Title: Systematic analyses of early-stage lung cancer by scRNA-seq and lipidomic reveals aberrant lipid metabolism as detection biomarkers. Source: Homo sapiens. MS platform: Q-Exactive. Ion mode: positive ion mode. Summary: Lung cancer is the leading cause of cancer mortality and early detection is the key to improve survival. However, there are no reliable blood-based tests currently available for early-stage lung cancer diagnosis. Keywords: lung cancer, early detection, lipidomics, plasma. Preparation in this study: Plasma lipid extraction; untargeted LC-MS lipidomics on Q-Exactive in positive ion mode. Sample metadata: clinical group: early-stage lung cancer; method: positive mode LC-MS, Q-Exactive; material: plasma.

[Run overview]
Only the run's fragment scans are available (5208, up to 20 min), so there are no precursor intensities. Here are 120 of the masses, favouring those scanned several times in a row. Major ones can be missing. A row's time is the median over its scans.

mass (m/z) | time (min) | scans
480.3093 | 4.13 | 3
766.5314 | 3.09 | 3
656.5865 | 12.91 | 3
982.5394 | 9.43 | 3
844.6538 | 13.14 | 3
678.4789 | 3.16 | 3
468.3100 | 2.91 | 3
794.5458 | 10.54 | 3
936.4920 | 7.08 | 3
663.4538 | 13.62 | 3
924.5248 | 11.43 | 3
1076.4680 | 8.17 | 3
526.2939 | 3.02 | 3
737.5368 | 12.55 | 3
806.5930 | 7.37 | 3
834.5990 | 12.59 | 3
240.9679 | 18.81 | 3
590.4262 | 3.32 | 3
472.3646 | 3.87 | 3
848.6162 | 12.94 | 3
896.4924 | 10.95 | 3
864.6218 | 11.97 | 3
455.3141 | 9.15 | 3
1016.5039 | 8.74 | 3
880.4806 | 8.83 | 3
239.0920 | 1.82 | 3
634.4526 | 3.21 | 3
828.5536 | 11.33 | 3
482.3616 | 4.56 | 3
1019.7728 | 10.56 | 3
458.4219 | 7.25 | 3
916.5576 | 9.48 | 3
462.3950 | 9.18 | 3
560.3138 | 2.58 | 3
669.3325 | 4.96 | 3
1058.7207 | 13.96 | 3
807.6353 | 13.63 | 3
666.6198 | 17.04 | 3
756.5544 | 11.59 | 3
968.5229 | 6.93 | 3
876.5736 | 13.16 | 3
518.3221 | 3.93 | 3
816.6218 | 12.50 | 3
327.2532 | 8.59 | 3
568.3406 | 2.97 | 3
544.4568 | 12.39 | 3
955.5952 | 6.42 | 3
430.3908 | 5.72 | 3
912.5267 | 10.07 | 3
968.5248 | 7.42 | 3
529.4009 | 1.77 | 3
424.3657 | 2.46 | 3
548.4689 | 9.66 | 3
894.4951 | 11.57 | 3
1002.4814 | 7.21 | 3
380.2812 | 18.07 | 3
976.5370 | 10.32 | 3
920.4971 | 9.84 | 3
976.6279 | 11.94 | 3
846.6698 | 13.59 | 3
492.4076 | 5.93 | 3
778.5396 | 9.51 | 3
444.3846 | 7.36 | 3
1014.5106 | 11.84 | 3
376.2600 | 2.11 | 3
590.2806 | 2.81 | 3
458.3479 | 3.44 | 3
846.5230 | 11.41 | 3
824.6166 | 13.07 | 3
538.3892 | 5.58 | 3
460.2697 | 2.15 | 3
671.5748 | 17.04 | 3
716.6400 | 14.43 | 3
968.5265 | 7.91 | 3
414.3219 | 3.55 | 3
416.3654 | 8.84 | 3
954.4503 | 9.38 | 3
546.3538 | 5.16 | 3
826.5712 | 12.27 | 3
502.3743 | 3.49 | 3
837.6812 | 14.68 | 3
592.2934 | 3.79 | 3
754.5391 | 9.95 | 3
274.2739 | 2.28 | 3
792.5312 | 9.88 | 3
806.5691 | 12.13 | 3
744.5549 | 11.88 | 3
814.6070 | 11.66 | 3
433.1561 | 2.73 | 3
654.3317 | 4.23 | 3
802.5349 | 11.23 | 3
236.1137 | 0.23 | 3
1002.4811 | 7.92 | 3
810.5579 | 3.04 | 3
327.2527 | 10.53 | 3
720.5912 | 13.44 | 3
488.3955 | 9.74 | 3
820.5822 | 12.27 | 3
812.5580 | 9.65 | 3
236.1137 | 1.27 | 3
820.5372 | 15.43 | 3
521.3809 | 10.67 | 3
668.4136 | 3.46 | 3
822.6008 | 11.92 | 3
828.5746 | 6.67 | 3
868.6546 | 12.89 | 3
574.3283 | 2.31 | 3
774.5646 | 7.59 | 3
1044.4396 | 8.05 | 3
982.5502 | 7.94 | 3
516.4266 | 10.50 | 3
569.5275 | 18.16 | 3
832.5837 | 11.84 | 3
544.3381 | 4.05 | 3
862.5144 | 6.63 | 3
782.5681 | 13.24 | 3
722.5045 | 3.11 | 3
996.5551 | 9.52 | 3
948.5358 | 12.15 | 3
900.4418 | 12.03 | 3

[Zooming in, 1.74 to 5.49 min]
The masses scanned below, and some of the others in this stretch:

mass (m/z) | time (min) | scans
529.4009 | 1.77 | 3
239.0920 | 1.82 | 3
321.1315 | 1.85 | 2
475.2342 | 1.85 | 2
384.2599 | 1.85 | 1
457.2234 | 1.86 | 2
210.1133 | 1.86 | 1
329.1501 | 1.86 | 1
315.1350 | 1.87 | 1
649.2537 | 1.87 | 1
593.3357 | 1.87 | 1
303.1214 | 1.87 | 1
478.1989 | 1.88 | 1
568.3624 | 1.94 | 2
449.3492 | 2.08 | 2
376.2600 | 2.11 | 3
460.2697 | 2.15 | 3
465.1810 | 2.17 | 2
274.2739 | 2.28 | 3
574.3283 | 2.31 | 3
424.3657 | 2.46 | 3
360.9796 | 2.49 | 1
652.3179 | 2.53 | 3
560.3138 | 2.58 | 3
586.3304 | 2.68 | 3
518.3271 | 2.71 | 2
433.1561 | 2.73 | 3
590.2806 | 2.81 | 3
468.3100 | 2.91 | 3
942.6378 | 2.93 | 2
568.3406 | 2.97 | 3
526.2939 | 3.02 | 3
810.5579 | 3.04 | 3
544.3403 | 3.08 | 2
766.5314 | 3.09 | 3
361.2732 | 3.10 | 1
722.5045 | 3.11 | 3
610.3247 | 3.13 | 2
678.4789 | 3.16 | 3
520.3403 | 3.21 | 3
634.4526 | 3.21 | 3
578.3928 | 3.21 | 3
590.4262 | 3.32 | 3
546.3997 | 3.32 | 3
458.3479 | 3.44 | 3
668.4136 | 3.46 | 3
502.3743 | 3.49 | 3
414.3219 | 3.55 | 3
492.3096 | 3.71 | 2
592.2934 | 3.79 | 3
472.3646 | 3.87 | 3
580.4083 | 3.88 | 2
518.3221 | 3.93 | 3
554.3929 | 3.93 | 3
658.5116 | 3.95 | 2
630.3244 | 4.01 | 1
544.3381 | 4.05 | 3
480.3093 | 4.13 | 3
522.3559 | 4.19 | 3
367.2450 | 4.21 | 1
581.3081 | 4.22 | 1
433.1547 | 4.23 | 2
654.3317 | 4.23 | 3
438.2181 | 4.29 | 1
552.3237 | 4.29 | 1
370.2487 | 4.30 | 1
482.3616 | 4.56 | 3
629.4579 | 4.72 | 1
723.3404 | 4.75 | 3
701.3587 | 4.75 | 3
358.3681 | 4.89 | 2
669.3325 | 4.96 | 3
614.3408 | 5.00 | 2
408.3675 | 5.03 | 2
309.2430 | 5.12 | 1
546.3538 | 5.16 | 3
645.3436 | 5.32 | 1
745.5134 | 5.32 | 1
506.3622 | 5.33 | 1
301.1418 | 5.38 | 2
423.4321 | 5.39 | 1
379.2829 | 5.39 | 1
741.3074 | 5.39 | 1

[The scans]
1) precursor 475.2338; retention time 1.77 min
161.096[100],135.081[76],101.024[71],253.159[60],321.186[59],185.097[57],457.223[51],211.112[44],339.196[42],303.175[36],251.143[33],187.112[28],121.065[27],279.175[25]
C26H34O8, [M+H]+: Methylprednisolone hemisuccinate or an isomer (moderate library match). CC1CC2C(C(O)CC3(C)C2CCC3(O)C(=O)COC(=O)CCC(=O)O)C2(C)C=CC(=O)C=C12 Alternative with the same formula: CC1=C2CC(=O)C=CC2(C)C2C(O)CC3(C)C(CCC3(O)C(=O)COC(=O)CCC(=O)O)C2C1.
Peak assignments: 101.024 = C4H5O3+ | 121.065 = C8H9O+ | 135.081 = C9H11O+ | 161.096 = C11H13O+ | 185.097 = C13H13O+ | 187.112 = C13H15O+ | 211.112 = C15H15O+ | 251.143 = C18H19O+ | 253.159 = C18H21O+ | 279.175 = C20H23O+ loss of C6H12O7 | 321.186 = C22H25O2+ loss of C4H10O6 | 339.196 = C22H27O3+ loss of C4H8O5 | 457.223 = C26H33O7+ loss of H2O

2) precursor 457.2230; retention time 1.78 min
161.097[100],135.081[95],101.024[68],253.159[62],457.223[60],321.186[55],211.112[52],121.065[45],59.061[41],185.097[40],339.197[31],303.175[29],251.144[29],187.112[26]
Appears at about the same time as scan 1, and together they fit one molecule, C26H34O8, as [M+H]+ there and [M+H-H2O]+ here. That would make the ion C26H33O7+.
Peak assignments: 101.024 = C4H5O3+ | 121.065 = C8H9O+ | 135.081 = C9H11O+ | 161.097 = C11H13O+ | 185.097 = C13H13O+ | 187.112 = C13H15O+ | 211.112 = C15H15O+ | 251.144 = C18H19O+ | 253.159 = C18H21O+ | 303.175 = C22H23O+ loss of C4H10O6 | 321.186 = C22H25O2+ loss of C4H8O5 | 339.197 = C22H27O3+ loss of C4H6O4 | 457.223 = precursor

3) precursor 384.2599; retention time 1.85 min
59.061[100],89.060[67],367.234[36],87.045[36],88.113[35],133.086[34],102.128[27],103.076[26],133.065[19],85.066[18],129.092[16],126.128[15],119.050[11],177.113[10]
Best ion formula, uncertain: C17H38NO8+. (p = 0.87).
Peak assignments: 85.066 = C5H9O+ | 87.045 = C4H7O2+ | 89.060 = C4H9O2+ | 103.076 = C5H11O2+ | 119.050 = C8H7O+ | 129.092 = C7H13O2+ | 133.065 = C9H9O+ | 133.086 = C6H13O3+ | 177.113 = C8H17O4+ | 367.234 = C17H35O8+ loss of NH3

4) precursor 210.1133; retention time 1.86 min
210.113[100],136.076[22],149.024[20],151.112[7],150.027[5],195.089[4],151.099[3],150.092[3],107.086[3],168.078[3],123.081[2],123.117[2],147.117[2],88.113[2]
Best ion formula, uncertain: C11H16NO3+. (p = 0.54).
Peak assignments: 107.086 = C8H11+ loss of C3H5NO3 | 123.081 = C8H11O+ loss of C3H5NO2 | 123.117 = C9H15+ loss of C2HNO3 | 136.076 = C8H10NO+ loss of C3H6O2 | 150.092 = C9H12NO+ loss of C2H4O2 | 151.099 = C9H13NO+• | 151.112 = C10H15O+ loss of CHNO2 | 195.089 = C10H13NO3+• | 210.113 = precursor

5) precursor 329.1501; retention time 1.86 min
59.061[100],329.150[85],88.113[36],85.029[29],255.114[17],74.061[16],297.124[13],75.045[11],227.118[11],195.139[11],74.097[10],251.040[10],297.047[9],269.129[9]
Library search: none. Formula candidates: C18H21N2O4+, score 0.68. If right, neutral C18H20N2O4, [M+H]+. If C18H21N2O4+: assigned product ions: 297.124 C17H17N2O3+, 269.129 C16H17N2O2+, 255.114 C15H15N2O2+, 227.118 C14H15N2O+, 88.113 C5H14N+, 85.029 C4H5O2+, 75.045 C3H7O2+, 74.097 C4H12N+, 74.061 C3H8NO+, 59.061 C2H7N2+. Mass differences fit CH4O to 297.124.

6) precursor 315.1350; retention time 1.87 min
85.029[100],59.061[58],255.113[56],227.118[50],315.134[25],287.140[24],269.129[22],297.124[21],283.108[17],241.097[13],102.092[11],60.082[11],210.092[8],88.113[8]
Likely formula C17H18N2O4 ([M+H]+, ion C17H19N2O4+). (p = 0.80).
Peak assignments: 59.061 = C2H7N2+ | 60.082 = C3H10N+ | 85.029 = C4H5O2+ | 102.092 = C5H12NO+ | 210.092 = C14H12NO+ loss of C3H7NO3 | 227.118 = C14H15N2O+ loss of C3H4O3 | 241.097 = C14H13N2O2+ loss of C3H6O2 | 255.113 = C15H15N2O2+ loss of C2H4O2 | 269.129 = C16H17N2O2+ loss of CH2O2 | 283.108 = C16H15N2O3+ loss of CH4O | 287.140 = C16H19N2O3+ loss of CO | 297.124 = C17H17N2O3+ loss of H2O | 315.134 = precursor

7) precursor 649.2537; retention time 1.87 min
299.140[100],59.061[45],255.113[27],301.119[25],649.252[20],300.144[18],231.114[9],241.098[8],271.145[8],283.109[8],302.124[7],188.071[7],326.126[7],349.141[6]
Best ion formula, uncertain: C33H37N4O10+. This ion alone may not settle the call. (p = 0.56).
Peak assignments: 59.061 = C2H7N2+ | 231.114 = C13H15N2O2+ | 241.098 = C14H13N2O2+ | 255.113 = C15H15N2O2+ | 271.145 = C16H19N2O2+ | 283.109 = C16H15N2O3+ | 299.140 = C17H19N2O3+ | 301.119 = C16H17N2O4+ | 326.126 = C15H20NO7+ | 349.141 = C17H21N2O6+ | 649.252 = precursor

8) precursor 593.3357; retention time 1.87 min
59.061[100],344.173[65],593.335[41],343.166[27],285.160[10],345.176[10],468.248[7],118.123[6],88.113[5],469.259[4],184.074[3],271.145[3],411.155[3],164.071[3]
Best ion formula, uncertain: C33H45N4O6+. (p = 0.59).
Peak assignments: 59.061 = C2H7N2+ | 88.113 = C5H14N+ | 118.123 = C6H16NO+ | 285.160 = C17H21N2O2+ | 343.166 = C19H23N2O4+ | 593.335 = precursor
Ranked candidates for C33H44N4O6 [M+H]+: Urobilinogen, CCC1=C(C)C(Cc2[nH]c(Cc3[nH]c(CC4NC(=O)C(C)=C4CC)c(C)c3CCC(=O)O)c(CCC(=O)O)c2C)NC1=O: 0.44 | not listed: 0.56

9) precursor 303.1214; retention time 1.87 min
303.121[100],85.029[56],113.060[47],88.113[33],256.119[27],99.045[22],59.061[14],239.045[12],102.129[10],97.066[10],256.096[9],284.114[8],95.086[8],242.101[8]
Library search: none. No confident formula. Small ions: 102.129 C6H16N+, 95.086 C7H11+, 88.113 C5H14N+, 85.029 C4H5O2+, 59.061 C2H7N2+.

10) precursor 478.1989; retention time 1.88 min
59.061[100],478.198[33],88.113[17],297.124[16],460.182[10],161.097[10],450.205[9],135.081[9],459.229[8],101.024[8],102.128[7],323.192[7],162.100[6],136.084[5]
Best ion formula, uncertain: C26H28N3O6+. A better scan would help confirm this. (p = 0.57).
Peak assignments: 59.061 = C2H7N2+ | 88.113 = C5H14N+ | 101.024 = C4H5O3+ | 102.128 = C6H16N+ | 135.081 = C9H11O+ | 161.097 = C11H13O+ | 297.124 = C17H17N2O3+ loss of C9H11NO3 | 450.205 = C25H28N3O5+ loss of CO | 478.198 = precursor

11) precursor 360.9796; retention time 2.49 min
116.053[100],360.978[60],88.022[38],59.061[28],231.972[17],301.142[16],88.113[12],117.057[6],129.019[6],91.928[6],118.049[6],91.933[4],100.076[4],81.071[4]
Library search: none. No confident formula. Small ions: 88.113 C5H14N+, 59.061 C2H7N2+.

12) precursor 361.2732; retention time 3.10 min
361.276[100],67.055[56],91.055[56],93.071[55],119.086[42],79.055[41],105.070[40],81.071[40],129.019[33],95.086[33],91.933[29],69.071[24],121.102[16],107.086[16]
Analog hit: Oxandrolone | CC12COC(=O)CC1CCC1C2CCC2(C)C1CCC2(C)O | [M+H]+ | delta +54.0470 | +C4H6. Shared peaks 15, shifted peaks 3. Ion C23H37O3+, neutral C23H36O3. The link is tentative.
Peak assignments: 67.055 = C5H7+ | 69.071 = C5H9+ | 79.055 = C6H7+ | 81.071 = C6H9+ | 91.055 = C7H7+ | 93.071 = C7H9+ | 95.086 = C7H11+ | 105.070 = C8H9+ | 107.086 = C8H11+ | 119.086 = C9H11+ | 121.102 = C9H13+ | 361.276 = precursor

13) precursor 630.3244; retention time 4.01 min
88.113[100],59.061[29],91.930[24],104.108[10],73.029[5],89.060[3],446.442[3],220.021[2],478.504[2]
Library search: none. No confident formula. Small ions: 104.108 C5H14NO+, 88.113 C5H14N+, 59.061 C2H7N2+.

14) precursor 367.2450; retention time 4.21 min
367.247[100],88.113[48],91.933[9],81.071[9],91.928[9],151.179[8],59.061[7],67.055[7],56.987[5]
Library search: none. Formula candidates: C17H31N6O3+, score 0.09. Small ions: 88.113 C5H14N+, 81.071 C6H9+, 67.055 C5H7+, 59.061 C2H7N2+.

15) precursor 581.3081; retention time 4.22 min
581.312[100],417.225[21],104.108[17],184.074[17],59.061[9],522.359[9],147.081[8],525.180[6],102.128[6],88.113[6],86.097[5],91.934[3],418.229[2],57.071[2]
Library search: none. No confident formula. Small ions: 104.108 C5H14NO+, 102.128 C6H16N+, 88.113 C5H14N+, 86.097 C5H12N+, 59.061 C2H7N2+, 57.071 C4H9+.

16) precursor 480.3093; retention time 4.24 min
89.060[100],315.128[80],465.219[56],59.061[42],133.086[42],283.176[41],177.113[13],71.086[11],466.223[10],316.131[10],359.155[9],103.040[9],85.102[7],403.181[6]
Ion formula C23H47NO7P+; adduct and structure open. A better scan would help confirm this.

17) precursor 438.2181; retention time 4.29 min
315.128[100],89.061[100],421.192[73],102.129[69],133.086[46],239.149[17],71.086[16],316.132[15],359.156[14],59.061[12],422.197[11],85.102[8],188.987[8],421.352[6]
Ion formula C21H38Cl2NO4+; adduct and structure open. (p = 0.91). Likely class: Benzene and substituted derivatives.
Peak assignments: 71.086 = C5H11+ | 85.102 = C6H13+ | 188.987 = C8H7Cl2O+ | 359.156 = C19H29Cl2O2+ | 421.192 = C21H35Cl2O4+ loss of NH3

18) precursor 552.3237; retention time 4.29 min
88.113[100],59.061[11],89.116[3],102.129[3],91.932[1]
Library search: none. No confident formula. Small ions: 88.113 C5H14N+, 59.061 C2H7N2+.

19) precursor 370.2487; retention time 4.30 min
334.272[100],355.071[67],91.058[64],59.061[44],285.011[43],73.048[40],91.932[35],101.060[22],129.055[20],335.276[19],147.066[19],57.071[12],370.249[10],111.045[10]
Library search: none. No confident formula. Mass differences fit HCl to 334.272. Small ions: 59.061 C2H7N2+, 57.071 C4H9+.

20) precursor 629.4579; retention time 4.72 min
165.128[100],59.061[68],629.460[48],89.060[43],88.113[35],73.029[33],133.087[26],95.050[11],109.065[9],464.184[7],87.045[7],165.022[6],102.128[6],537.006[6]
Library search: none. No confident formula. Small ions: 102.128 C6H16N+, 89.060 C4H9O2+, 88.113 C5H14N+, 87.045 C4H7O2+, 73.029 C3H5O2+, 59.061 C2H7N2+.

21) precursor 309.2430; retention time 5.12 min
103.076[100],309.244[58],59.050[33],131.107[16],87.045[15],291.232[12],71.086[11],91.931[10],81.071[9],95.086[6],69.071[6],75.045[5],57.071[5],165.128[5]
Ion formula C19H33O3+; adduct and structure open. (p = 0.98).
Peak assignments: 57.071 = C4H9+ | 59.050 = C3H7O+ | 69.071 = C5H9+ | 71.086 = C5H11+ | 75.045 = C3H7O2+ | 81.071 = C6H9+ | 87.045 = C4H7O2+ | 95.086 = C7H11+ | 103.076 = C5H11O2+ | 131.107 = C7H15O2+ loss of C12H18O | 165.128 = C11H17O+ loss of C8H16O2 | 291.232 = C19H31O2+ loss of H2O | 309.244 = precursor

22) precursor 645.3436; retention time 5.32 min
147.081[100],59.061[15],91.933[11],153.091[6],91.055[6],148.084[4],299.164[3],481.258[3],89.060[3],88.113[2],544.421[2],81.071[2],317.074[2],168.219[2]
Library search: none. No confident formula. Small ions: 91.055 C7H7+, 59.061 C2H7N2+.

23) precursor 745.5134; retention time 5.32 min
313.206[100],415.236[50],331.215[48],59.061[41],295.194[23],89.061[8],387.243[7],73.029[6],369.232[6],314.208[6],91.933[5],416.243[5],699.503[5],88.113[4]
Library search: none. No confident formula. Small ions: 89.061 C4H9O2+, 73.029 C3H5O2+, 59.061 C2H7N2+.

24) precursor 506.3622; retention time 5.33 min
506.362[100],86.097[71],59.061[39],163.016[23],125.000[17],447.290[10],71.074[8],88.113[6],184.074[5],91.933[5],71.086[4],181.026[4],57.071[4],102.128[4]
Best ion formula, uncertain: C26H53NO6P+. A better scan would help confirm this. (p = 0.76).
Peak assignments: 57.071 = C4H9+ | 71.086 = C5H11+ | 86.097 = C5H12N+ | 88.113 = C5H14N+ | 102.128 = C6H16N+ | 125.000 = C2H6O4P+ | 163.016 = C5H8O4P+ | 181.026 = C5H10O5P+ | 184.074 = C5H15NO4P+ | 447.290 = C23H44O6P+ loss of C3H9N | 506.362 = precursor

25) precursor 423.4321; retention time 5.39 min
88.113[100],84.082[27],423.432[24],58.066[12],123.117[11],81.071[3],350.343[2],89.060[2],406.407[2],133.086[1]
[M+H]+ of C27H54N2O; probably N-(2,2,6,6-tetramethylpiperidin-4-yl)octadecanamide, CCCCCCCCCCCCCCCCCC(=O)NC1CC(C)(C)NC(C)(C)C1 or a near isomer. (p = 0.74).
Peak assignments: 58.066 = C3H8N+ | 84.082 = C5H10N+ | 88.113 = C5H14N+ | 123.117 = C9H15+ | 423.432 = precursor

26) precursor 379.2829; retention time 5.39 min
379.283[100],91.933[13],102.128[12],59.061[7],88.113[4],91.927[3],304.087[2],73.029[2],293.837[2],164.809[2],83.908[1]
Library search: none. No confident formula. Small ions: 102.128 C6H16N+, 88.113 C5H14N+, 73.029 C3H5O2+, 59.061 C2H7N2+.

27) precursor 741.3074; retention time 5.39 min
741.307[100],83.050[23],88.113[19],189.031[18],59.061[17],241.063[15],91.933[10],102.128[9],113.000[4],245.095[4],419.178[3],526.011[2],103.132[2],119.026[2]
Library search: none. No confident formula. Small ions: 102.128 C6H16N+, 88.113 C5H14N+, 59.061 C2H7N2+.

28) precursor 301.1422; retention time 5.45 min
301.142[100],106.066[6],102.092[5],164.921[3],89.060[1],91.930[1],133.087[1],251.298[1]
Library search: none. No confident formula. Small ions: 106.066 C7H8N+, 89.060 C4H9O2+.

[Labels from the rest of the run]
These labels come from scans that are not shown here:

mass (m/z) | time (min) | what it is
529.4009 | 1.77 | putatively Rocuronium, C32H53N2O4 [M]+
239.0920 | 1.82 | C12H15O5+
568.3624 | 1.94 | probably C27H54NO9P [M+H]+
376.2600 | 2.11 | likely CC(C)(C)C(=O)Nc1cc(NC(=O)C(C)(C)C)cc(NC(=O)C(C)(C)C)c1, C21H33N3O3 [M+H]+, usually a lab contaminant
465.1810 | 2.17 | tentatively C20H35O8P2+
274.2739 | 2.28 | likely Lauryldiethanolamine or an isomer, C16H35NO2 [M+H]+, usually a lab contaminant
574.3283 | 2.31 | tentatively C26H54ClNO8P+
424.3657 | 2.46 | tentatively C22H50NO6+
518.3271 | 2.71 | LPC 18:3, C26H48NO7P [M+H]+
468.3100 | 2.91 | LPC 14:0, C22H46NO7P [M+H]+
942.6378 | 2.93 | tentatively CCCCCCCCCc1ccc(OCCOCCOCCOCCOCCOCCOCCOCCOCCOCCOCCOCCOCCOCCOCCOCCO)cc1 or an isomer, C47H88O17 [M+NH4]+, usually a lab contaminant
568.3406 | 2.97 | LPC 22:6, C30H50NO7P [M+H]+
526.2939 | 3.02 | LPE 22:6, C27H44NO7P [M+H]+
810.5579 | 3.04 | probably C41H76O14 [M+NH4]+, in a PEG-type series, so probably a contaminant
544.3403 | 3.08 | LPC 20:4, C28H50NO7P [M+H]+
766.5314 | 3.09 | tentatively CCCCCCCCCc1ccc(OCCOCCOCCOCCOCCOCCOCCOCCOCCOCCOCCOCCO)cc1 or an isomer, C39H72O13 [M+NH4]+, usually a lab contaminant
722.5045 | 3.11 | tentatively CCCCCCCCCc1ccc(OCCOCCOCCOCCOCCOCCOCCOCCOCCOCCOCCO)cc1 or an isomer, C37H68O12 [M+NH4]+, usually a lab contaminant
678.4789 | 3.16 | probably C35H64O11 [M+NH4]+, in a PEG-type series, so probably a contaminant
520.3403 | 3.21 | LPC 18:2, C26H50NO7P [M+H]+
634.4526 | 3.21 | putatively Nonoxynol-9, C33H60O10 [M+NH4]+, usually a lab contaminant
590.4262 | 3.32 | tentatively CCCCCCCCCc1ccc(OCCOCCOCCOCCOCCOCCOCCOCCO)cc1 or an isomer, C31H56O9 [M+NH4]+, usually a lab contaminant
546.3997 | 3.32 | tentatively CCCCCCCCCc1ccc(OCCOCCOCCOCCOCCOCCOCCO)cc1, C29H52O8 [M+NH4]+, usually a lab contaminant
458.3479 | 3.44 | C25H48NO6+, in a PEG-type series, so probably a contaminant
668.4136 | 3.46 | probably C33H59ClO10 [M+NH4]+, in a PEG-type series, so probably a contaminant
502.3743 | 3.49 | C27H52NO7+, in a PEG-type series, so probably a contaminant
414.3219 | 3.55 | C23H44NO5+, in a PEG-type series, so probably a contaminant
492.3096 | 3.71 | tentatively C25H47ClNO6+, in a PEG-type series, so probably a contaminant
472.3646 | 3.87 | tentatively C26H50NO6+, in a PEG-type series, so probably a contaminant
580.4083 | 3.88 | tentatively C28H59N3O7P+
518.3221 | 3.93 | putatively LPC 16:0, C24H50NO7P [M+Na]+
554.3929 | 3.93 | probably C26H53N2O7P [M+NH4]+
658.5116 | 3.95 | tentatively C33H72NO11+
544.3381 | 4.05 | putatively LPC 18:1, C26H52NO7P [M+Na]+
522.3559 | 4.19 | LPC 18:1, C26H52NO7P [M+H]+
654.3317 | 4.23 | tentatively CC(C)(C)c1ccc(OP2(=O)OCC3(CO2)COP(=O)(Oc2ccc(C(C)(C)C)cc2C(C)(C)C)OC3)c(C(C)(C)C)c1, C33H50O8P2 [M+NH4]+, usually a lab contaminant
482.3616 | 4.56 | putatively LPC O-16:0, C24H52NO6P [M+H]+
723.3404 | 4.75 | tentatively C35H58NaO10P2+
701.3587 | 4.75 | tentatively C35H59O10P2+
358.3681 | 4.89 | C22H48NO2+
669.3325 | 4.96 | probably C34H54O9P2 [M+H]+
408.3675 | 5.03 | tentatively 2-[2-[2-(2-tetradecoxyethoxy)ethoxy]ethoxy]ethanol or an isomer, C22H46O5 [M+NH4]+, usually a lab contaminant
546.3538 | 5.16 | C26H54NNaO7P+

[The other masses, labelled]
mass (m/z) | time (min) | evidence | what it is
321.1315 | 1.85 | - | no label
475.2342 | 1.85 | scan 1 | tentatively Methylprednisolone hemisuccinate or an isomer, C26H34O8 [M+H]+
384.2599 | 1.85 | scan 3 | tentatively C17H38NO8+
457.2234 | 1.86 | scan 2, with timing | probably [M+H-H2O]+ of the molecule that gives 475.2342 (tentatively Methylprednisolone hemisuccinate or an isomer)
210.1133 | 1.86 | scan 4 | tentatively C11H16NO3+
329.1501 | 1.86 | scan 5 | no label
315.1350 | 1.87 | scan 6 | probably C17H18N2O4 [M+H]+
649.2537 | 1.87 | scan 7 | tentatively C33H37N4O10+
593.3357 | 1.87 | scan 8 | tentatively C33H45N4O6+
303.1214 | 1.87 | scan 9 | no label
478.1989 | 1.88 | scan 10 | tentatively C26H28N3O6+
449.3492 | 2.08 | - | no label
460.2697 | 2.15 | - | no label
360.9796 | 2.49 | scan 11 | no label
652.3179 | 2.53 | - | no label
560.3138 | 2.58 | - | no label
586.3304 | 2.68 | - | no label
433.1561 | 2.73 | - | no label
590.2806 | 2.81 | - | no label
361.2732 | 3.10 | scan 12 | probably C23H36O3 [M+H]+
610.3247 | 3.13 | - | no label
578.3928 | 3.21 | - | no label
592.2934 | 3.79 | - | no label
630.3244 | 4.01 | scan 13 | no label
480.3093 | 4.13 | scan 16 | probably C23H47NO7P+
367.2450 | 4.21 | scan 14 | no label
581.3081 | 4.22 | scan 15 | no label
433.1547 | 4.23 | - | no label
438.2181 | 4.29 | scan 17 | C21H38Cl2NO4+
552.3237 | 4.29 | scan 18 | no label
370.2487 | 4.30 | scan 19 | no label
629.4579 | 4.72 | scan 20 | no label
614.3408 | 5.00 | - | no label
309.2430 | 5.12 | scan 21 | C19H33O3+
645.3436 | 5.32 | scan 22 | no label
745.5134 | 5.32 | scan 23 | no label
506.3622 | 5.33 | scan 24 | tentatively C26H53NO6P+
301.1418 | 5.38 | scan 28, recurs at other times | no label (perhaps background, or a peak's tail)
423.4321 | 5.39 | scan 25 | likely N-(2,2,6,6-tetramethylpiperidin-4-yl)octadecanamide or an isomer, C27H54N2O [M+H]+, usually a lab contaminant
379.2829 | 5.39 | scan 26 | no label
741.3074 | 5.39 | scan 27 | no label

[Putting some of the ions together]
- At 1.85 min, 2 masses probably come from one molecule, tentatively Methylprednisolone hemisuccinate or an isomer (C26H34O8): 475.2342 [M+H]+ and 457.2234 [M+H-H2O]+.